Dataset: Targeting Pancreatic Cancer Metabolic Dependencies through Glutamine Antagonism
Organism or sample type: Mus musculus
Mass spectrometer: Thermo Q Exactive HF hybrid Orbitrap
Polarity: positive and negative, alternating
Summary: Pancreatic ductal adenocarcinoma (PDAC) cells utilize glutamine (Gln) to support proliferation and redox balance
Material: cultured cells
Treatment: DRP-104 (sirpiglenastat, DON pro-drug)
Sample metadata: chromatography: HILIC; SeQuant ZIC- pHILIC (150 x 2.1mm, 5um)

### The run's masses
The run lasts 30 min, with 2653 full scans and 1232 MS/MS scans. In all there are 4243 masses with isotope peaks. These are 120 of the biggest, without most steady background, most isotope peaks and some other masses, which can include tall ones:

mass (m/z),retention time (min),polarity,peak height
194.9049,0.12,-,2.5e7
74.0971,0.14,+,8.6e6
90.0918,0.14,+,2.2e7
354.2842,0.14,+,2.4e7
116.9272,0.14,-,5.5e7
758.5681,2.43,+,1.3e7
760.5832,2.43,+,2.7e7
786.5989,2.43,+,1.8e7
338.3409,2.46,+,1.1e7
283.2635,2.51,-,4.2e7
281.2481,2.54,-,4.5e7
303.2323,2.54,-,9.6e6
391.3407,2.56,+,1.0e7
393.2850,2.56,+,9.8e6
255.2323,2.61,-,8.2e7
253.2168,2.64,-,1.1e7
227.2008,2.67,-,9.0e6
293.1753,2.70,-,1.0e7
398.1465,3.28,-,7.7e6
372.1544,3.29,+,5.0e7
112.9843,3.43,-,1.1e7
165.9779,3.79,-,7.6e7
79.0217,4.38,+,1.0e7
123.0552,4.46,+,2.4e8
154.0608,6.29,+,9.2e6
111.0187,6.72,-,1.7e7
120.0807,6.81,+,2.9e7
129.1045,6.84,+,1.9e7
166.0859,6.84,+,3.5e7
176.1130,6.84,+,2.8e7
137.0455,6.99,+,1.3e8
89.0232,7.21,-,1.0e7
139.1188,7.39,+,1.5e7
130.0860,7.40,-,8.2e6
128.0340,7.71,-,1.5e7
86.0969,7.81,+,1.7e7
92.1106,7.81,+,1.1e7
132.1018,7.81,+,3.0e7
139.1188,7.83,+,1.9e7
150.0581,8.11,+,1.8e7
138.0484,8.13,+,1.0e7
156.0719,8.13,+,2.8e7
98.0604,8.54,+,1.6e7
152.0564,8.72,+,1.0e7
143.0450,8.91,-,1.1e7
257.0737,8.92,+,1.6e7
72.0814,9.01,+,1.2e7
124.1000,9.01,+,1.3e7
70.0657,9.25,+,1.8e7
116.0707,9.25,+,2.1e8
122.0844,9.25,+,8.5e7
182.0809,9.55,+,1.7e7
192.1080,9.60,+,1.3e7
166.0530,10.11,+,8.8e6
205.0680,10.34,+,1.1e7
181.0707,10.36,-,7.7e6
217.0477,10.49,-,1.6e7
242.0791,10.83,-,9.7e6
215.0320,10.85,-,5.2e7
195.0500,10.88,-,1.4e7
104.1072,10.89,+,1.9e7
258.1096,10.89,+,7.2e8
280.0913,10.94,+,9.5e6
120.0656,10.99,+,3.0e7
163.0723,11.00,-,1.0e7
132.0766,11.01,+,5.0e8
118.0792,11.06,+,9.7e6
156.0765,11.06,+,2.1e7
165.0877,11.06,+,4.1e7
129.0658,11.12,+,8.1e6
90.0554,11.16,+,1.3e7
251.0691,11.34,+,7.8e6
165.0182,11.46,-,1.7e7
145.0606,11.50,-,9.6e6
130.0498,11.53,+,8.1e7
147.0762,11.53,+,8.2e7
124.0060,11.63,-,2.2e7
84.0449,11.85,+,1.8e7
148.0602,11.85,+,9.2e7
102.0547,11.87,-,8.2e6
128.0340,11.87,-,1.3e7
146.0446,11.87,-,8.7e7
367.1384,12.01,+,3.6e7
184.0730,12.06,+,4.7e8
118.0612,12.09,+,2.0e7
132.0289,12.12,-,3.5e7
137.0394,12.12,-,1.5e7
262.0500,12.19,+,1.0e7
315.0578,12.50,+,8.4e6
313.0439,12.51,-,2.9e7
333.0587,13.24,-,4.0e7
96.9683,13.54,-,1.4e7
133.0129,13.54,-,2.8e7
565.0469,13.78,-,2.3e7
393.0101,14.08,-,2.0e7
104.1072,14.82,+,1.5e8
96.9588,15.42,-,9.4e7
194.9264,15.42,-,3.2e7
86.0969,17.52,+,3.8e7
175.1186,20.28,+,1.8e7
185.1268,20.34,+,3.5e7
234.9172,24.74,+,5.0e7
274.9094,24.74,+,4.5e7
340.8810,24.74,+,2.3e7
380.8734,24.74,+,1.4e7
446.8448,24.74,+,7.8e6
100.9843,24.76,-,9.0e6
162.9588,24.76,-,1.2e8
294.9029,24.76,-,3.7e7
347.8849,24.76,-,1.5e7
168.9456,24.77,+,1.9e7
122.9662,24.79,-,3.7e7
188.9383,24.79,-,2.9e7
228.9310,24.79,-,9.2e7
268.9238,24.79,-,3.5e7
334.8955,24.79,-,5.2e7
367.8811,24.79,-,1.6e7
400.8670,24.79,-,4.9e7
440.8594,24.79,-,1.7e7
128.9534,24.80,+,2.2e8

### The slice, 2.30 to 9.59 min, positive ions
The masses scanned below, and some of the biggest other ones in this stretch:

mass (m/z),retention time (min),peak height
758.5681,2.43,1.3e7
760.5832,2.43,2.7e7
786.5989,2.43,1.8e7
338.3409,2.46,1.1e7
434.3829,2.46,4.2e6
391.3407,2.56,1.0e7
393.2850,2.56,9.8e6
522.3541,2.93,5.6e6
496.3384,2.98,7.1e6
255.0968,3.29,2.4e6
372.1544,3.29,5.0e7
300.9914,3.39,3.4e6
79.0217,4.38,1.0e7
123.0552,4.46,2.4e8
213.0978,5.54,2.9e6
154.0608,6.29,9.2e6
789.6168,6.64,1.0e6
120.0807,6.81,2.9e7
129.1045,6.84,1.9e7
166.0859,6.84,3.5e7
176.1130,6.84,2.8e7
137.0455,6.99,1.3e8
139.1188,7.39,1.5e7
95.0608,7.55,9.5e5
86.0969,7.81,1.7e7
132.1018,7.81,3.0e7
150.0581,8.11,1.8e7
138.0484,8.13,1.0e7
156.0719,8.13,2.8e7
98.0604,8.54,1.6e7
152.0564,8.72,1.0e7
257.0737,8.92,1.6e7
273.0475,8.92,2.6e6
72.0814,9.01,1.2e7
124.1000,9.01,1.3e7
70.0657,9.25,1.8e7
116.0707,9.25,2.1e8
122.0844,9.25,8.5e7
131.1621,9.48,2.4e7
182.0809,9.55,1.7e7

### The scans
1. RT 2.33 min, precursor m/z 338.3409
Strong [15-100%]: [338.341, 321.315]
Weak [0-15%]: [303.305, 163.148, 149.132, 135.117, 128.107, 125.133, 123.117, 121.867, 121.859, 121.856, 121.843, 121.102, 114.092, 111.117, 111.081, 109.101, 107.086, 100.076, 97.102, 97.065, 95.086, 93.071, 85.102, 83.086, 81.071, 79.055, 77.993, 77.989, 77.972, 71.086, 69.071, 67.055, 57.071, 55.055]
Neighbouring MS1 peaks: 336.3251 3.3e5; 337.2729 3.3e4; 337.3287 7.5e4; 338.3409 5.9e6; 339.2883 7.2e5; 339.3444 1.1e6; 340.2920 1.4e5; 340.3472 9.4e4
The ion is C22H44NO+.
Assigned peaks:
m/z 338.341 precursor
m/z 163.148 C12H19+
m/z 149.132 C11H17+
m/z 135.117 C10H15+
m/z 128.107 C7H14NO+
m/z 125.133 C9H17+
m/z 123.117 C9H15+
m/z 121.102 C9H13+
m/z 114.092 C6H12NO+
m/z 111.117 C8H15+
m/z 111.081 C7H11O+
m/z 109.101 C8H13+
m/z 107.086 C8H11+
m/z 100.076 C5H10NO+
m/z 97.102 C7H13+
m/z 97.065 C6H9O+
m/z 95.086 C7H11+
m/z 93.071 C7H9+
m/z 85.102 C6H13+
m/z 83.086 C6H11+
m/z 81.071 C6H9+
m/z 79.055 C6H7+
m/z 71.086 C5H11+
m/z 69.071 C5H9+
m/z 67.055 C5H7+
m/z 57.071 C4H9+
m/z 55.055 C4H7+

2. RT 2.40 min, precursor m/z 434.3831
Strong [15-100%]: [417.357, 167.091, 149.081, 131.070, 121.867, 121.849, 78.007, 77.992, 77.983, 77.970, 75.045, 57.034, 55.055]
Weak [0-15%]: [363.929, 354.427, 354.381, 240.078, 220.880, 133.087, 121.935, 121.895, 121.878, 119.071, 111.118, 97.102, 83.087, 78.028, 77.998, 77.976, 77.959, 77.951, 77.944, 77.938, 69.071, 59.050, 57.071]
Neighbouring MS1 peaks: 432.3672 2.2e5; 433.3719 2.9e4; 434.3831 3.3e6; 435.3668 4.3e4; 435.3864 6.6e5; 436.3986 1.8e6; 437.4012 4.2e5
Best ion formula, uncertain: C24H52NO5+. Another ion of the same compound would help confirm this.

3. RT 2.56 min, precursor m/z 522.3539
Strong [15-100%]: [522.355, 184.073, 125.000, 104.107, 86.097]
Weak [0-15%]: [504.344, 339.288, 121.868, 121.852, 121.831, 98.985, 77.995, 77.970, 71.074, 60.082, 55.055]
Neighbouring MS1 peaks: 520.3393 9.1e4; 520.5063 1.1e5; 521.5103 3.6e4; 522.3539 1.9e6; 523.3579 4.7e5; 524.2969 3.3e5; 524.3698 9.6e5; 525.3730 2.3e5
lysophosphatidylcholine; LPC 18:1; C26H52NO7P; [M+H]+.
Assigned peaks:
m/z 522.355 precursor
m/z 184.073 C5H15NO4P+
m/z 125.000 C2H6O4P+
m/z 104.107 C5H14NO+
m/z 98.985 H4O4P+
m/z 86.097 C5H12N+
m/z 60.082 C3H10N+

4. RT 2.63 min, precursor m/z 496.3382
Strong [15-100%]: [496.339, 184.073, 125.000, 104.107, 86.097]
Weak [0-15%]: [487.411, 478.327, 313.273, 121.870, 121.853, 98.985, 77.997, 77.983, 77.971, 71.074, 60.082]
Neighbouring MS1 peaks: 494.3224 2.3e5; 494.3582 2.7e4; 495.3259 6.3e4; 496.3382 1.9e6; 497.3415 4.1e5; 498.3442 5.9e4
lysophosphatidylcholine; LPC 16:0; C24H50NO7P; [M+H]+.
Assigned peaks:
m/z 496.339 precursor
m/z 184.073 C5H15NO4P+
m/z 125.000 C2H6O4P+
m/z 104.107 C5H14NO+
m/z 98.985 H4O4P+
m/z 86.097 C5H12N+
m/z 60.082 C3H10N+

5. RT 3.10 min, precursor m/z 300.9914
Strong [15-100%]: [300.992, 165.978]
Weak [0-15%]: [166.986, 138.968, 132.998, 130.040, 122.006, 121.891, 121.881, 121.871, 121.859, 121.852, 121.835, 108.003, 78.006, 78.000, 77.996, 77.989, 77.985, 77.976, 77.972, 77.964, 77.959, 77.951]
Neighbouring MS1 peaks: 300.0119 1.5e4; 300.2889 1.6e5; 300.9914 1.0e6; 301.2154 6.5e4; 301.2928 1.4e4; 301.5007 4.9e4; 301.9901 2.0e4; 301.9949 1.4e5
Best ion formula, uncertain: C14H9N2S3+. This scan alone may not settle the call.

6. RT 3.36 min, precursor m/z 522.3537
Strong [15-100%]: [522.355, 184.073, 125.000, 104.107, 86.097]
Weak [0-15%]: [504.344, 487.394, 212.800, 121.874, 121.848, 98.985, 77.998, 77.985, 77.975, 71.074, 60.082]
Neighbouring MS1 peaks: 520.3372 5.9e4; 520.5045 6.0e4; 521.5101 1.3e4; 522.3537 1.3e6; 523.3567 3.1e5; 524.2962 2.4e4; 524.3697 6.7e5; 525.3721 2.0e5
Lipid: LPC 18:1 (C26H52NO7P, [M+H]+). Double-bond position and branching are not determined.
Assigned peaks:
m/z 522.355 precursor
m/z 125.000 C2H6O4P+
m/z 104.107 C5H14NO+
m/z 98.985 H4O4P+
m/z 86.097 C5H12N+
m/z 77.998 C4NO+
m/z 60.082 C3H10N+

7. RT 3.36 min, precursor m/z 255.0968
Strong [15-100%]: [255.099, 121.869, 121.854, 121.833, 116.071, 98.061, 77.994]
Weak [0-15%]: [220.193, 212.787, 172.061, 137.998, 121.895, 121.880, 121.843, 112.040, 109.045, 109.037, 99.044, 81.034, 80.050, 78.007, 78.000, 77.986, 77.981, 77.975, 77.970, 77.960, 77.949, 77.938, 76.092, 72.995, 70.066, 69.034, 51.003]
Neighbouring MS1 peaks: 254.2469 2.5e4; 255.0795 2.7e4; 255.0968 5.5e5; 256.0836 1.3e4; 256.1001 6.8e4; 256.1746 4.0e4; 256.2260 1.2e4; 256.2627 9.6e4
Best ion formula, uncertain: C11H15N2O5+.

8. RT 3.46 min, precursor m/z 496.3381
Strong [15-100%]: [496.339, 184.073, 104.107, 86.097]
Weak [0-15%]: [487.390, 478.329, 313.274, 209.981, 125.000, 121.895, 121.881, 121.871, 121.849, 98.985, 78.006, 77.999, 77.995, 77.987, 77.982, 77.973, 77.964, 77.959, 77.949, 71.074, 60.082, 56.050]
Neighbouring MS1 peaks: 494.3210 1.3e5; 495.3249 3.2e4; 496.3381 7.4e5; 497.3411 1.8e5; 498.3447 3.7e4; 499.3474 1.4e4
Fragments are those of a lysophosphatidylcholine. Mass fits LPC 16:0, C24H50NO7P, as [M+H]+. Branching and the place of the chain on the backbone are not determined.
Assigned peaks:
m/z 496.339 precursor
m/z 184.073 C5H15NO4P+
m/z 125.000 C2H6O4P+
m/z 104.107 C5H14NO+
m/z 98.985 H4O4P+
m/z 86.097 C5H12N+
m/z 60.082 C3H10N+

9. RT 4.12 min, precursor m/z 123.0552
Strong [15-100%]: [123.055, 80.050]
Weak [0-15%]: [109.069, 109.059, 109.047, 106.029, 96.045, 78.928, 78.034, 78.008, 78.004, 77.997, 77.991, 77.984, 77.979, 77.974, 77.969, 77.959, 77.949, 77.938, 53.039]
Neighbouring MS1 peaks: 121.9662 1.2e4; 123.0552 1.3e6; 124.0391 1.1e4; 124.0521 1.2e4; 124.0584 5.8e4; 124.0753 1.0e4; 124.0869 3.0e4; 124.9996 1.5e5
Likely Nicotinamide, NC(=O)c1cccnc1 (C6H6N2O, [M+H]+). This scan alone may not settle the call.
Structure candidates for C6H6N2O [M+H]+, most likely first:
Nicotinamide, NC(=O)c1cccnc1 (0.85)
something else (0.15)
Assigned peaks:
m/z 123.055 precursor
m/z 96.045 C5H6NO+
m/z 80.050 C5H6N+
m/z 78.034 C5H4N+
m/z 77.997 C4NO+
m/z 53.039 C4H5+

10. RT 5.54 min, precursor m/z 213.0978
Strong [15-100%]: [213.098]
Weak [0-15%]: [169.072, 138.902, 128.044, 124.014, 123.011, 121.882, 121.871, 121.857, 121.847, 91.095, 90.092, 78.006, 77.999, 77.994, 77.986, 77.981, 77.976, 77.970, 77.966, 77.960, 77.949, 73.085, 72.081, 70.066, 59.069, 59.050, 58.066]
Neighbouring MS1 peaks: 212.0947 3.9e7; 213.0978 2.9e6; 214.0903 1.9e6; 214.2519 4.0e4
The ion is C7H18NO4S+. What was isolated is the M+1 isotope of that ion.

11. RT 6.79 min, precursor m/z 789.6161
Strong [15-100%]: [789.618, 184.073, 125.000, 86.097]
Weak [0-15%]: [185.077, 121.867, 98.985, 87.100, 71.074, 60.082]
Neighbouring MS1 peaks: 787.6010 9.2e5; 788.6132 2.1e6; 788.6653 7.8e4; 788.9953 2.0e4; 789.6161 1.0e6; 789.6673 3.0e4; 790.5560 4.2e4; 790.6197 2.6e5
Probably PC 36:1, C44H86NO8P, as [M+H]+. What was isolated is the M+1 isotope of that ion.

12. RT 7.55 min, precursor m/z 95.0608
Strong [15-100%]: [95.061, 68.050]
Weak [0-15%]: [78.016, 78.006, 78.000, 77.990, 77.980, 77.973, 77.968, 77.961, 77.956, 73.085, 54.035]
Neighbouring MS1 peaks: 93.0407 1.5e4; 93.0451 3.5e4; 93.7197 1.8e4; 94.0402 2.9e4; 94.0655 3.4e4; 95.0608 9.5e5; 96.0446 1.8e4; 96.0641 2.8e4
The ion is C5H7N2+.

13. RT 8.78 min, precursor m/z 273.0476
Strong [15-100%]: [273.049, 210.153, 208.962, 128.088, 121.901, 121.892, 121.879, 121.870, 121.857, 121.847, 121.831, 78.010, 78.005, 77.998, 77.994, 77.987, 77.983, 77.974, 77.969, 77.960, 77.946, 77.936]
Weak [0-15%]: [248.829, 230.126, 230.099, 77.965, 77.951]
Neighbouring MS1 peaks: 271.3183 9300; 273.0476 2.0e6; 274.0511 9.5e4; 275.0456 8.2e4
Reads as inorganic or metal-containing ion.

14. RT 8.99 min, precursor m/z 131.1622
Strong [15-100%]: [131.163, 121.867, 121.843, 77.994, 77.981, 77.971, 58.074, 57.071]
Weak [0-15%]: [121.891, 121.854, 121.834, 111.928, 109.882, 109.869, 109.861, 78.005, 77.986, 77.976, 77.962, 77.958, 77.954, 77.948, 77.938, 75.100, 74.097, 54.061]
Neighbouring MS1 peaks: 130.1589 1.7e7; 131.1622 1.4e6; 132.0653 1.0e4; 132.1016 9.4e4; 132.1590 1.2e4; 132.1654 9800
Precursor loses C4H8 to 75.100.

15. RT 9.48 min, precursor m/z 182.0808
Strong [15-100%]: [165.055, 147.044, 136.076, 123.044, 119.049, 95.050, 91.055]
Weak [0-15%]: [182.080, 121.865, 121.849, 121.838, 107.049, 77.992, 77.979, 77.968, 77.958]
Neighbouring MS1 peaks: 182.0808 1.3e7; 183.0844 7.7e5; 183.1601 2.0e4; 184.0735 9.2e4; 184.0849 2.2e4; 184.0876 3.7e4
[M+H]+, C9H11NO3, NC(Cc1ccc(O)cc1)C(=O)O, Tyrosine [level 2]. Class: Organic acids and derivatives > Carboxylic acids and derivatives.
Assigned peaks:
m/z 182.080 precursor
m/z 165.055 C9H9O3+
m/z 147.044 C9H7O2+
m/z 136.076 C8H10NO+
m/z 123.044 C7H7O2+
m/z 119.049 C8H7O+
m/z 107.049 C7H7O+
m/z 95.050 C6H7O+
m/z 91.055 C7H7+

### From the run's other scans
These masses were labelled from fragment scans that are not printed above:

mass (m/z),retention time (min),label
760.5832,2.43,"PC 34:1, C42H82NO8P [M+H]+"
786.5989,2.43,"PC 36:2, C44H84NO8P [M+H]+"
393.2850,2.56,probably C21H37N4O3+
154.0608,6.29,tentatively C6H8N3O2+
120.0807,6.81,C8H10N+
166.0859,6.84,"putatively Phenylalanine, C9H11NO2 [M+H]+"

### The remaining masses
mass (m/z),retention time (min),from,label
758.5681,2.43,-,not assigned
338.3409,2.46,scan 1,C22H44NO+
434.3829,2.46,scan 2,tentatively C24H52NO5+
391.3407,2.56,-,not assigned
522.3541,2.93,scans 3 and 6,"LPC 18:1, C26H52NO7P [M+H]+"
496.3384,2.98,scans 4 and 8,"LPC 16:0, C24H50NO7P [M+H]+"
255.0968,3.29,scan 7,tentatively C11H15N2O5+
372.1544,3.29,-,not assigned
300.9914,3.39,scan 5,tentatively C14H9N2S3+
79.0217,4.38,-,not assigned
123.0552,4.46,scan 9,"likely Nicotinamide, C6H6N2O [M+H]+"
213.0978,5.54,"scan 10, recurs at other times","perhaps an isotope peak of C7H18NO4S+ (perhaps background, or a peak's tail)"
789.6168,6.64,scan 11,perhaps an isotope peak of C44H87NO8P+
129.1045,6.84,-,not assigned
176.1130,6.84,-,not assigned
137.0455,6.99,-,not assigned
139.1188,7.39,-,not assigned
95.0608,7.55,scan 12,probably C5H7N2+
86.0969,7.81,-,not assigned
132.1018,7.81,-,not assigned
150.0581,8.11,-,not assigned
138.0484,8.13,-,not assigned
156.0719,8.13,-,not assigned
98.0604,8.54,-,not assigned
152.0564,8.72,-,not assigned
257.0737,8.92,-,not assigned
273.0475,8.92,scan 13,probably an inorganic or metal-containing ion
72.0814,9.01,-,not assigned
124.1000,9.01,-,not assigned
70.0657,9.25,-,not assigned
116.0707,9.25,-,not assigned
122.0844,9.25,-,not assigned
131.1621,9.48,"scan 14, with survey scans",probably an isotope peak of 130.1589
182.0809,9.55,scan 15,"putatively Tyrosine, C9H11NO3 [M+H]+"